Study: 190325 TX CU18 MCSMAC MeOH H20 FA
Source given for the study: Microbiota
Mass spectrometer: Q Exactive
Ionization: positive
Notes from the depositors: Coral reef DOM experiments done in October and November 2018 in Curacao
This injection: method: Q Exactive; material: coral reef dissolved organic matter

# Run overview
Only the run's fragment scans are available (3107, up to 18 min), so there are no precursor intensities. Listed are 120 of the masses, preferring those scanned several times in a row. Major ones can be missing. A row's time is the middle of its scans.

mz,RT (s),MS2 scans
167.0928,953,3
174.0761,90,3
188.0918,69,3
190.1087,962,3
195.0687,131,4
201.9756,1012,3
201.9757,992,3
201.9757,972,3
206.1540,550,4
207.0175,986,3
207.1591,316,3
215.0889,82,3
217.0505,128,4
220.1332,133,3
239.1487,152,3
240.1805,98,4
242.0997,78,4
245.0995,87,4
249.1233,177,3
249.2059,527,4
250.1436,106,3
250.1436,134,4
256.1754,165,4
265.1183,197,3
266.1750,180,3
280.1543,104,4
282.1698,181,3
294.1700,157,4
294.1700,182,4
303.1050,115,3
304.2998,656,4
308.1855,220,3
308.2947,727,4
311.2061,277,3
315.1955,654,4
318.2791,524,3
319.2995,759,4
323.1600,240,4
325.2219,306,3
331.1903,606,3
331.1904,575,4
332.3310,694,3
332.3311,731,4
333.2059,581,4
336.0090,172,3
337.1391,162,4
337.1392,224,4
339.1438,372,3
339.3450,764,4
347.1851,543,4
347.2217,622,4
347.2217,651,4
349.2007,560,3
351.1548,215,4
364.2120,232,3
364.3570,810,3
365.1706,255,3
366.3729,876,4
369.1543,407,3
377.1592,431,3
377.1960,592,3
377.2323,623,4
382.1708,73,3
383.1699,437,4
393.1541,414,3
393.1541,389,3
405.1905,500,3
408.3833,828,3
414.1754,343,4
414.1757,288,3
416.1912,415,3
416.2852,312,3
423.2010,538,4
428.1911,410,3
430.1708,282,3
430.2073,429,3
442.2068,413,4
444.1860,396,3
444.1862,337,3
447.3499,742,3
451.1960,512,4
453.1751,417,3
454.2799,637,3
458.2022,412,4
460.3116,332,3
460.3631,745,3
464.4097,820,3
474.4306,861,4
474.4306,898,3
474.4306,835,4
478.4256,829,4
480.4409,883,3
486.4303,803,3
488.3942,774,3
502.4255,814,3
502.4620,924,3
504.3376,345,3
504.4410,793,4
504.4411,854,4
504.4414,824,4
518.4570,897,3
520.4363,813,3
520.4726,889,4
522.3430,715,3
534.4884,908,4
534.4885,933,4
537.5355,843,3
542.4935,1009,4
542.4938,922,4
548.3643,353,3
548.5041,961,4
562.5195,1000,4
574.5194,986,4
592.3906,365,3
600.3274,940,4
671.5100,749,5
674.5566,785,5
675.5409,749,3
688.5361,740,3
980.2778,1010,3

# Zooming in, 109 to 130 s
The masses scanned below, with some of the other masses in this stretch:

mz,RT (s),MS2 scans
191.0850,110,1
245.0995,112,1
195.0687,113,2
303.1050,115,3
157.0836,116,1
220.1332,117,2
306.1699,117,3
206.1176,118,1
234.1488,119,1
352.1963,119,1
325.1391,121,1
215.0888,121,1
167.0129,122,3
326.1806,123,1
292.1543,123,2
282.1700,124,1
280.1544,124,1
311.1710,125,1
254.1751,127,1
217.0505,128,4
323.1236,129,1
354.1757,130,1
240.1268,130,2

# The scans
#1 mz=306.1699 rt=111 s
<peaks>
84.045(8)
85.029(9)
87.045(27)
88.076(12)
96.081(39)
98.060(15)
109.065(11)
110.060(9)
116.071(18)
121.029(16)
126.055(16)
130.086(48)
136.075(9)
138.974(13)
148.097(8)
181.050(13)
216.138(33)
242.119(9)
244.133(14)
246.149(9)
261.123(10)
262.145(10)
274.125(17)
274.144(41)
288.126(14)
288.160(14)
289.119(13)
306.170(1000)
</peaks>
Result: Ion formula C17H24NO4+; adduct and structure open. Confidence 0.90.
Fragment ions:
- 306.170 C17H24NO4+ precursor
- 288.160 C17H22NO3+ loss of H2O
- 274.144 C16H20NO3+ loss of CH4O
- 262.145 C15H20NO3+ loss of C2H4O
- 246.149 C15H20NO2+ loss of C2H4O2
- 244.133 C15H18NO2+ loss of C2H6O2
- 216.138 C14H18NO+ loss of C3H6O3
- 181.050 C9H9O4+
- 148.097 C6H14NO3+
- 136.075 C8H10NO+
- 130.086 C6H12NO2+
- 126.055 C6H8NO2+
- 121.029 C7H5O2+
- 116.071 C5H10NO2+
- 110.060 C6H8NO+
- 109.065 C7H9O+
- 98.060 C5H8NO+
- 96.081 C6H10N+
- 88.076 C4H10NO+
- 87.045 C4H7O2+
- 85.029 C4H5O2+
- 84.045 C4H6NO+

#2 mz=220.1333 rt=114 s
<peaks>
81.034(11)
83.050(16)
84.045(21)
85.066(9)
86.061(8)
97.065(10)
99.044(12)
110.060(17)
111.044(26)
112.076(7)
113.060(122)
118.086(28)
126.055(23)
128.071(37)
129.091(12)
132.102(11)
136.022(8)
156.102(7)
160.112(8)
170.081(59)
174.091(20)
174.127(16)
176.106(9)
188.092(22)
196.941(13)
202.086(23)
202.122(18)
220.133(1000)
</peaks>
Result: Ion C13H18NO2+, likely [M+H]+ of C13H17NO2; structure open. Confidence 0.77.
Fragment ions:
- 220.133 C13H18NO2+ precursor
- 174.127 C12H16N+ loss of CH2O2
- 174.091 C11H12NO+ loss of C2H6O
- 160.112 C11H14N+ loss of C2H4O2
- 156.102 C8H14NO2+ loss of C5H4
- 132.102 C6H14NO2+ loss of C7H4
- 129.091 C7H13O2+ loss of C6H5N
- 128.071 C6H10NO2+ loss of C7H8
- 126.055 C6H8NO2+ loss of C7H10
- 118.086 C5H12NO2+
- 113.060 C6H9O2+
- 112.076 C6H10NO+
- 111.044 C6H7O2+
- 110.060 C6H8NO+
- 99.044 C5H7O2+
- 97.065 C6H9O+
- 86.061 C4H8NO+
- 85.066 C5H9O+
- 84.045 C4H6NO+
- 83.050 C5H7O+
- 81.034 C5H5O+

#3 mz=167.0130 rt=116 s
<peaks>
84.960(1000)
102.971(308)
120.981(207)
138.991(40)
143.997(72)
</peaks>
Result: Reads as inorganic or metal-containing ion. Confidence 0.80.

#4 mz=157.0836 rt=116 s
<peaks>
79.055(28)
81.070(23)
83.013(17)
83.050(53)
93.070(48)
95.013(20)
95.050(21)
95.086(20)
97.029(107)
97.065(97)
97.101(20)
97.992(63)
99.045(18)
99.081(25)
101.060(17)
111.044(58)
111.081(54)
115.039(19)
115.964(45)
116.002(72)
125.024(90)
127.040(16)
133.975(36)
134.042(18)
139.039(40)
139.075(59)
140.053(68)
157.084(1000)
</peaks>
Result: Low-mass fragments fit 111.044 C6H7O2+, 101.060 C5H9O2+, 99.045 C5H7O2+, 97.029 C5H5O2+, 83.050 C5H7O+. No confident formula. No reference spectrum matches.

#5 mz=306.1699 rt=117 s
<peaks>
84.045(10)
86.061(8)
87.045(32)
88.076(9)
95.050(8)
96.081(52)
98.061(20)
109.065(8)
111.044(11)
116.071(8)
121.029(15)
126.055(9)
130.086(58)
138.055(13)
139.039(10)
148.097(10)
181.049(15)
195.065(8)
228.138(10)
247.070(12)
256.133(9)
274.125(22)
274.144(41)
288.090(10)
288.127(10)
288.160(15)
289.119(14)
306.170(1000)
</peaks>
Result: Ion formula C17H24NO4+; adduct and structure open. Confidence 0.90.
Fragment ions:
- 306.170 C17H24NO4+ precursor
- 288.160 C17H22NO3+ loss of H2O
- 274.144 C16H20NO3+ loss of CH4O
- 256.133 C16H18NO2+
- 228.138 C15H18NO+ loss of C2H6O3
- 195.065 C10H11O4+
- 181.049 C9H9O4+
- 148.097 C6H14NO3+
- 139.039 C7H7O3+
- 138.055 C7H8NO2+
- 130.086 C6H12NO2+
- 126.055 C6H8NO2+
- 121.029 C7H5O2+
- 116.071 C5H10NO2+
- 111.044 C6H7O2+
- 109.065 C7H9O+
- 98.061 C5H8NO+
- 96.081 C6H10N+
- 95.050 C6H7O+
- 88.076 C4H10NO+
- 87.045 C4H7O2+
- 86.061 C4H8NO+
- 84.045 C4H6NO+

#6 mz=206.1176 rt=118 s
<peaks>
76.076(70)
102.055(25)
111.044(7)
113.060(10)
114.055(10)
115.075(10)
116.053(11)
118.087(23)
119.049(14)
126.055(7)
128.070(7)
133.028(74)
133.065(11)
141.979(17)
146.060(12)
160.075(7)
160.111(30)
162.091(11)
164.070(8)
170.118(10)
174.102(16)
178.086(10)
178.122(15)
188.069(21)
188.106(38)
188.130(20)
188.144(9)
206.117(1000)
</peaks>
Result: Ion C12H16NO2+, likely [M+H]+ of C12H15NO2; structure open. Confidence 0.72.
Fragment ions:
- 206.117 C12H16NO2+ precursor
- 178.086 C10H12NO2+ loss of C2H4
- 164.070 C9H10NO2+ loss of C3H6
- 162.091 C10H12NO+ loss of C2H4O
- 160.075 C10H10NO+ loss of C2H6O
- 146.060 C9H8NO+ loss of C3H8O
- 133.065 C9H9O+ loss of C3H7NO
- 133.028 C8H5O2+ loss of C4H11N
- 128.070 C6H10NO2+ loss of C6H6
- 126.055 C6H8NO2+ loss of C6H8
- 119.049 C8H7O+ loss of C4H9NO
- 118.087 C5H12NO2+ loss of C7H4
- 115.075 C6H11O2+ loss of C6H5N
- 114.055 C5H8NO2+ loss of C7H8
- 113.060 C6H9O2+ loss of C6H7N
- 111.044 C6H7O2+ loss of C6H9N
- 102.055 C4H8NO2+
- 76.076 C3H10NO+

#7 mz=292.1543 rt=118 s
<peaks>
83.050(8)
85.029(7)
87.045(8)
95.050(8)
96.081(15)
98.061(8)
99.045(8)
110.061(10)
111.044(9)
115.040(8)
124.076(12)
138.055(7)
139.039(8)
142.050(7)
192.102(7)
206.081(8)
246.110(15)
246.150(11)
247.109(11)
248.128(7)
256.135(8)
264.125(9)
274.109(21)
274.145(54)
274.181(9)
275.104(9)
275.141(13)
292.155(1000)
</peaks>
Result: Ion C16H22NO4+, likely [M+H]+ of C16H21NO4; structure open. Confidence 0.80.
Fragment ions:
- 292.155 C16H22NO4+ precursor
- 274.145 C16H20NO3+ loss of H2O
- 248.128 C14H18NO3+ loss of C2H4O
- 246.150 C15H20NO2+ loss of CH2O2
- 206.081 C11H12NO3+ loss of C5H10O
- 192.102 C11H14NO2+
- 142.050 C6H8NO3+
- 139.039 C7H7O3+
- 138.055 C7H8NO2+
- 124.076 C7H10NO+
- 115.040 C5H7O3+
- 111.044 C6H7O2+
- 110.061 C6H8NO+
- 99.045 C5H7O2+
- 98.061 C5H8NO+
- 96.081 C6H10N+
- 95.050 C6H7O+
- 87.045 C4H7O2+
- 85.029 C4H5O2+
- 83.050 C5H7O+

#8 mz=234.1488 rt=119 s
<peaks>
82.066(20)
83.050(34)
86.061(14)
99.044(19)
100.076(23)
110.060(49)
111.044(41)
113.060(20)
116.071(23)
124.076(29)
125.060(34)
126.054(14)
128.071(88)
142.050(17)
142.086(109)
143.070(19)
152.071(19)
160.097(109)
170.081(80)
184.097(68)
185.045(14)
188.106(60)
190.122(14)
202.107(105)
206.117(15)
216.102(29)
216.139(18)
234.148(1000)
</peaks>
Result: Ion formula C14H20NO2+; adduct and structure open. Confidence 1.00.
Fragment ions:
- 234.148 C14H20NO2+ precursor
- 216.139 C14H18NO+ loss of H2O
- 206.117 C12H16NO2+ loss of C2H4
- 188.106 C12H14NO+ loss of C2H6O
- 152.071 C8H10NO2+ loss of C6H10
- 142.086 C7H12NO2+ loss of C7H8
- 128.071 C6H10NO2+
- 126.054 C6H8NO2+
- 125.060 C7H9O2+
- 124.076 C7H10NO+
- 116.071 C5H10NO2+
- 113.060 C6H9O2+
- 111.044 C6H7O2+
- 110.060 C6H8NO+
- 100.076 C5H10NO+
- 99.044 C5H7O2+
- 86.061 C4H8NO+
- 83.050 C5H7O+
- 82.066 C5H8N+

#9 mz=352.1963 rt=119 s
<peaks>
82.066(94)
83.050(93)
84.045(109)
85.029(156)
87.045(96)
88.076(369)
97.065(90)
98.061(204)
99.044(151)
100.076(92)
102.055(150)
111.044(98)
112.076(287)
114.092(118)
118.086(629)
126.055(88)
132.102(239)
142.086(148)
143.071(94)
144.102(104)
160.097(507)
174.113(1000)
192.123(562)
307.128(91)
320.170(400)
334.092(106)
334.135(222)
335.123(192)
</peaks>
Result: Ion C15H30NO8+, likely [M+H]+ of C15H29NO8; structure open. Confidence 0.96. Likely class: Organooxygen compounds.
Fragment ions:
- 192.123 C8H18NO4+
- 174.113 C8H16NO3+
- 160.097 C7H14NO3+
- 144.102 C7H14NO2+
- 143.071 C7H11O3+
- 142.086 C7H12NO2+
- 132.102 C6H14NO2+
- 126.055 C6H8NO2+
- 118.086 C5H12NO2+
- 114.092 C6H12NO+
- 112.076 C6H10NO+
- 111.044 C6H7O2+
- 102.055 C4H8NO2+
- 100.076 C5H10NO+
- 99.044 C5H7O2+
- 98.061 C5H8NO+
- 97.065 C6H9O+
- 88.076 C4H10NO+
- 87.045 C4H7O2+
- 85.029 C4H5O2+
- 84.045 C4H6NO+
- 83.050 C5H7O+
- 82.066 C5H8N+

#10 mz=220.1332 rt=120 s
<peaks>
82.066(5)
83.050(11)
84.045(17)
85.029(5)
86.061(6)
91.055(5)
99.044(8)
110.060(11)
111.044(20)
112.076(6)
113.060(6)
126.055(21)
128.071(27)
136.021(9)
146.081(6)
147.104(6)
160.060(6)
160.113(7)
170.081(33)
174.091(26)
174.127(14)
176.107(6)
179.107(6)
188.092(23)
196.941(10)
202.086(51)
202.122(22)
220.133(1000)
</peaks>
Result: Ion formula C13H18NO2+; adduct and structure open. Confidence 1.00.
Fragment ions:
- 220.133 C13H18NO2+ precursor
- 179.107 C11H15O2+ loss of C2H3N
- 176.107 C11H14NO+ loss of C2H4O
- 174.091 C11H12NO+ loss of C2H6O
- 160.113 C11H14N+ loss of C2H4O2
- 147.104 C10H13N+•
- 128.071 C6H10NO2+ loss of C7H8
- 126.055 C6H8NO2+ loss of C7H10
- 113.060 C6H9O2+
- 112.076 C6H10NO+
- 111.044 C6H7O2+
- 110.060 C6H8NO+
- 99.044 C5H7O2+
- 91.055 C7H7+
- 86.061 C4H8NO+
- 85.029 C4H5O2+
- 84.045 C4H6NO+
- 83.050 C5H7O+
- 82.066 C5H8N+

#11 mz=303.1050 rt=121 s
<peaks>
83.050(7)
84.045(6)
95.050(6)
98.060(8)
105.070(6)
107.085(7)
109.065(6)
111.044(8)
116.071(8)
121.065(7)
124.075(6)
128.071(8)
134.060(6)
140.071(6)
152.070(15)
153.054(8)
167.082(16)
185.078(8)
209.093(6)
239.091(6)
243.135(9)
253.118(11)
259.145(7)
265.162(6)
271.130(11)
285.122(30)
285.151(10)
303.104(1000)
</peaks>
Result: Losses from the precursor: CH2O2 + H2O to 239.091. Low-mass fragments fit 167.082 C8H11N2O2+, 140.071 C7H10NO2+, 128.071 C6H10NO2+, 121.065 C8H9O+, 116.071 C5H10NO2+, 111.044 C6H7O2+, 109.065 C7H9O+, 107.085 C8H11+, 105.070 C8H9+, 98.060 C5H8NO+, 95.050 C6H7O+, 84.045 C4H6NO+, 83.050 C5H7O+. Commonly read as 84.045 (glutamate or glutamine fragment), though other structures fit. No confident formula. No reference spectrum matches.

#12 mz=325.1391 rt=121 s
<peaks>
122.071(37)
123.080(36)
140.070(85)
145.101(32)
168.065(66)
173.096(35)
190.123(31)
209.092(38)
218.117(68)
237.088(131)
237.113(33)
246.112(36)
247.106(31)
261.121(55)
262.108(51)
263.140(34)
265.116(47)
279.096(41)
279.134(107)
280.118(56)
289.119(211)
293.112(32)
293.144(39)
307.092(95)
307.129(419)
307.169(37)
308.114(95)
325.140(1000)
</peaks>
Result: Ion C15H21N2O6+, likely [M+H]+ of C15H20N2O6; structure open. Confidence 0.86.
Fragment ions:
- 325.140 C15H21N2O6+ precursor
- 308.114 C15H18NO6+ loss of NH3
- 307.129 C15H19N2O5+ loss of H2O
- 289.119 C15H17N2O4+ loss of 2 H2O
- 280.118 C14H18NO5+ loss of CH3NO
- 279.134 C14H19N2O4+ loss of CH2O2
- 263.140 C14H19N2O3+ loss of CH2O3
- 262.108 C14H16NO4+ loss of CH5NO2
- 246.112 C14H16NO3+ loss of CH5NO3
- 237.113 C13H17O4+ loss of C2H4N2O2
- 237.088 C11H13N2O4+ loss of C4H8O2
- 218.117 C13H16NO2+
- 209.092 C10H13N2O3+
- 190.123 C12H16NO+
- 173.096 C12H13O+
- 168.065 C8H10NO3+
- 145.101 C11H13+
- 140.070 C7H10NO2+

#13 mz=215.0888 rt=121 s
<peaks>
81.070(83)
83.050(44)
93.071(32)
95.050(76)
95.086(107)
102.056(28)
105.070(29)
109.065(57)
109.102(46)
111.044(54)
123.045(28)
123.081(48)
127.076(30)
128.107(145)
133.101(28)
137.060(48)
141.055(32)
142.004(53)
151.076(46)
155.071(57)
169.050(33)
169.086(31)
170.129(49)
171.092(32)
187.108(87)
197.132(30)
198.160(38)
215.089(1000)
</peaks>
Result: Low-mass fragments fit 169.050 C8H9O4+, 141.055 C7H9O3+, 105.070 C8H9+. No confident formula. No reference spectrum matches.

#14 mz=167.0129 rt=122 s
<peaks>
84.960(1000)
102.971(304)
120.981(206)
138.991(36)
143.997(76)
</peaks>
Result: Reads as inorganic or metal-containing ion. Confidence 0.80.

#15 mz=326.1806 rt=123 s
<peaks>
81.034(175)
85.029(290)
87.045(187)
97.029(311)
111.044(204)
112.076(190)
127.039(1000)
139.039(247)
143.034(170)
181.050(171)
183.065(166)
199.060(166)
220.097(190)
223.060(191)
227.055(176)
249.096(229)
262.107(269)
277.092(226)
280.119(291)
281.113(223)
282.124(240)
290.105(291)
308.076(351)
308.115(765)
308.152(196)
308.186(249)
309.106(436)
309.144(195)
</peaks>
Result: Low-mass fragments fit 112.076 C6H10NO+, 111.044 C6H7O2+, 97.029 C5H5O2+, 85.029 C4H5O2+, 81.034 C5H5O+. No confident formula. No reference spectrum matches.

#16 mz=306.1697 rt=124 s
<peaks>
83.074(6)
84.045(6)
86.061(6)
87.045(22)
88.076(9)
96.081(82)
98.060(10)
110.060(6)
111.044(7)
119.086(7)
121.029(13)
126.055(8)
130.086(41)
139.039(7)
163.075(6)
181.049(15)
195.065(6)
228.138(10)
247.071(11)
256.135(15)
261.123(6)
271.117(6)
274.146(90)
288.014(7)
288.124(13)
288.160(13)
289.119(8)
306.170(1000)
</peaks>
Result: Ion formula C17H24NO4+; adduct and structure open. Confidence 0.90.
Fragment ions:
- 306.170 C17H24NO4+ precursor
- 288.160 C17H22NO3+ loss of H2O
- 228.138 C15H18NO+ loss of C2H6O3
- 195.065 C10H11O4+
- 181.049 C9H9O4+
- 163.075 C10H11O2+
- 139.039 C7H7O3+
- 130.086 C6H12NO2+
- 126.055 C6H8NO2+
- 121.029 C7H5O2+
- 119.086 C9H11+
- 111.044 C6H7O2+
- 110.060 C6H8NO+
- 98.060 C5H8NO+
- 96.081 C6H10N+
- 88.076 C4H10NO+
- 87.045 C4H7O2+
- 86.061 C4H8NO+
- 84.045 C4H6NO+

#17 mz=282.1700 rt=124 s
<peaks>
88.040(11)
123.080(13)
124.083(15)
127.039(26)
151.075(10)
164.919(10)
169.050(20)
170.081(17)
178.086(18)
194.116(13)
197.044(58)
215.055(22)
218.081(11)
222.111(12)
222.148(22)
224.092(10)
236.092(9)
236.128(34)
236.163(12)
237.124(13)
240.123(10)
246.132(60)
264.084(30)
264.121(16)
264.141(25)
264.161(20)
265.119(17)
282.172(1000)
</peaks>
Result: Losses from the precursor: H2O to 264.161, C3H6 to 240.123, C2H6O to 236.128. Low-mass fragments fit 170.081 C8H12NO3+, 127.039 C6H7O3+, 88.040 C3H6NO2+. No confident formula. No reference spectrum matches.

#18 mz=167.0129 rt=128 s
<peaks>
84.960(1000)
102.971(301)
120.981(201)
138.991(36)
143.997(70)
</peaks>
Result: Reads as inorganic or metal-containing ion. Confidence 0.80.

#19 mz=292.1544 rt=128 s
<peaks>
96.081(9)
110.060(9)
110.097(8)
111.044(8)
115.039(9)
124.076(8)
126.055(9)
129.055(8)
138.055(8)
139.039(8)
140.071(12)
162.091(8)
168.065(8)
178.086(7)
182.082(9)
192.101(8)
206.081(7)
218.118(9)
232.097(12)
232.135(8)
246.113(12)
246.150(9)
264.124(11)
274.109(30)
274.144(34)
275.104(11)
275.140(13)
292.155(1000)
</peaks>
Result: Ion formula C16H22NO4+; adduct and structure open. Confidence 0.97.
Fragment ions:
- 292.155 C16H22NO4+ precursor
- 274.144 C16H20NO3+ loss of H2O
- 264.124 C14H18NO4+ loss of C2H4
- 246.150 C15H20NO2+ loss of CH2O2
- 246.113 C14H16NO3+ loss of C2H6O
- 232.135 C14H18NO2+ loss of C2H4O2
- 232.097 C13H14NO3+ loss of C3H8O
- 218.118 C13H16NO2+ loss of C3H6O2
- 206.081 C11H12NO3+ loss of C5H10O
- 182.082 C9H12NO3+
- 178.086 C10H12NO2+
- 168.065 C8H10NO3+
- 162.091 C10H12NO+
- 140.071 C7H10NO2+
- 139.039 C7H7O3+
- 138.055 C7H8NO2+
- 129.055 C6H9O3+
- 126.055 C6H8NO2+
- 124.076 C7H10NO+
- 115.039 C5H7O3+
- 111.044 C6H7O2+
- 110.097 C7H12N+
- 110.060 C6H8NO+
- 96.081 C6H10N+

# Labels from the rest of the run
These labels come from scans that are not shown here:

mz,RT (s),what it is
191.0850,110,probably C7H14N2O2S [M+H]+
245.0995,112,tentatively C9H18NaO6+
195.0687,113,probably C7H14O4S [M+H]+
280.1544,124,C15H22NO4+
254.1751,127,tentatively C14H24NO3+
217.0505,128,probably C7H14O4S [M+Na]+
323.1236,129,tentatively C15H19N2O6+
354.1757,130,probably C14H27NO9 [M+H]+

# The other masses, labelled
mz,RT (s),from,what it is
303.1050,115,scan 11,no label
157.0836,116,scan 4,no label
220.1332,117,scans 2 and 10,probably C13H17NO2 [M+H]+
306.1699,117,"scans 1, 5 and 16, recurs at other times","C17H24NO4+ (perhaps background, or a peak's tail)"
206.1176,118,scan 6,probably C12H15NO2 [M+H]+
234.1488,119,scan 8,C14H20NO2+
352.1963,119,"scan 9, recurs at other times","probably C15H29NO8 [M+H]+ (perhaps background, or a peak's tail)"
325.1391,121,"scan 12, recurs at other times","probably C15H20N2O6 [M+H]+ (perhaps background, or a peak's tail)"
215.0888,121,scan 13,no label
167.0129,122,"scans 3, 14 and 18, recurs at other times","probably an inorganic or metal-containing ion (perhaps background, or a peak's tail)"
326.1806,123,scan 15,no label
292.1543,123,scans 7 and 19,probably C16H21NO4 [M+H]+
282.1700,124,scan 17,no label
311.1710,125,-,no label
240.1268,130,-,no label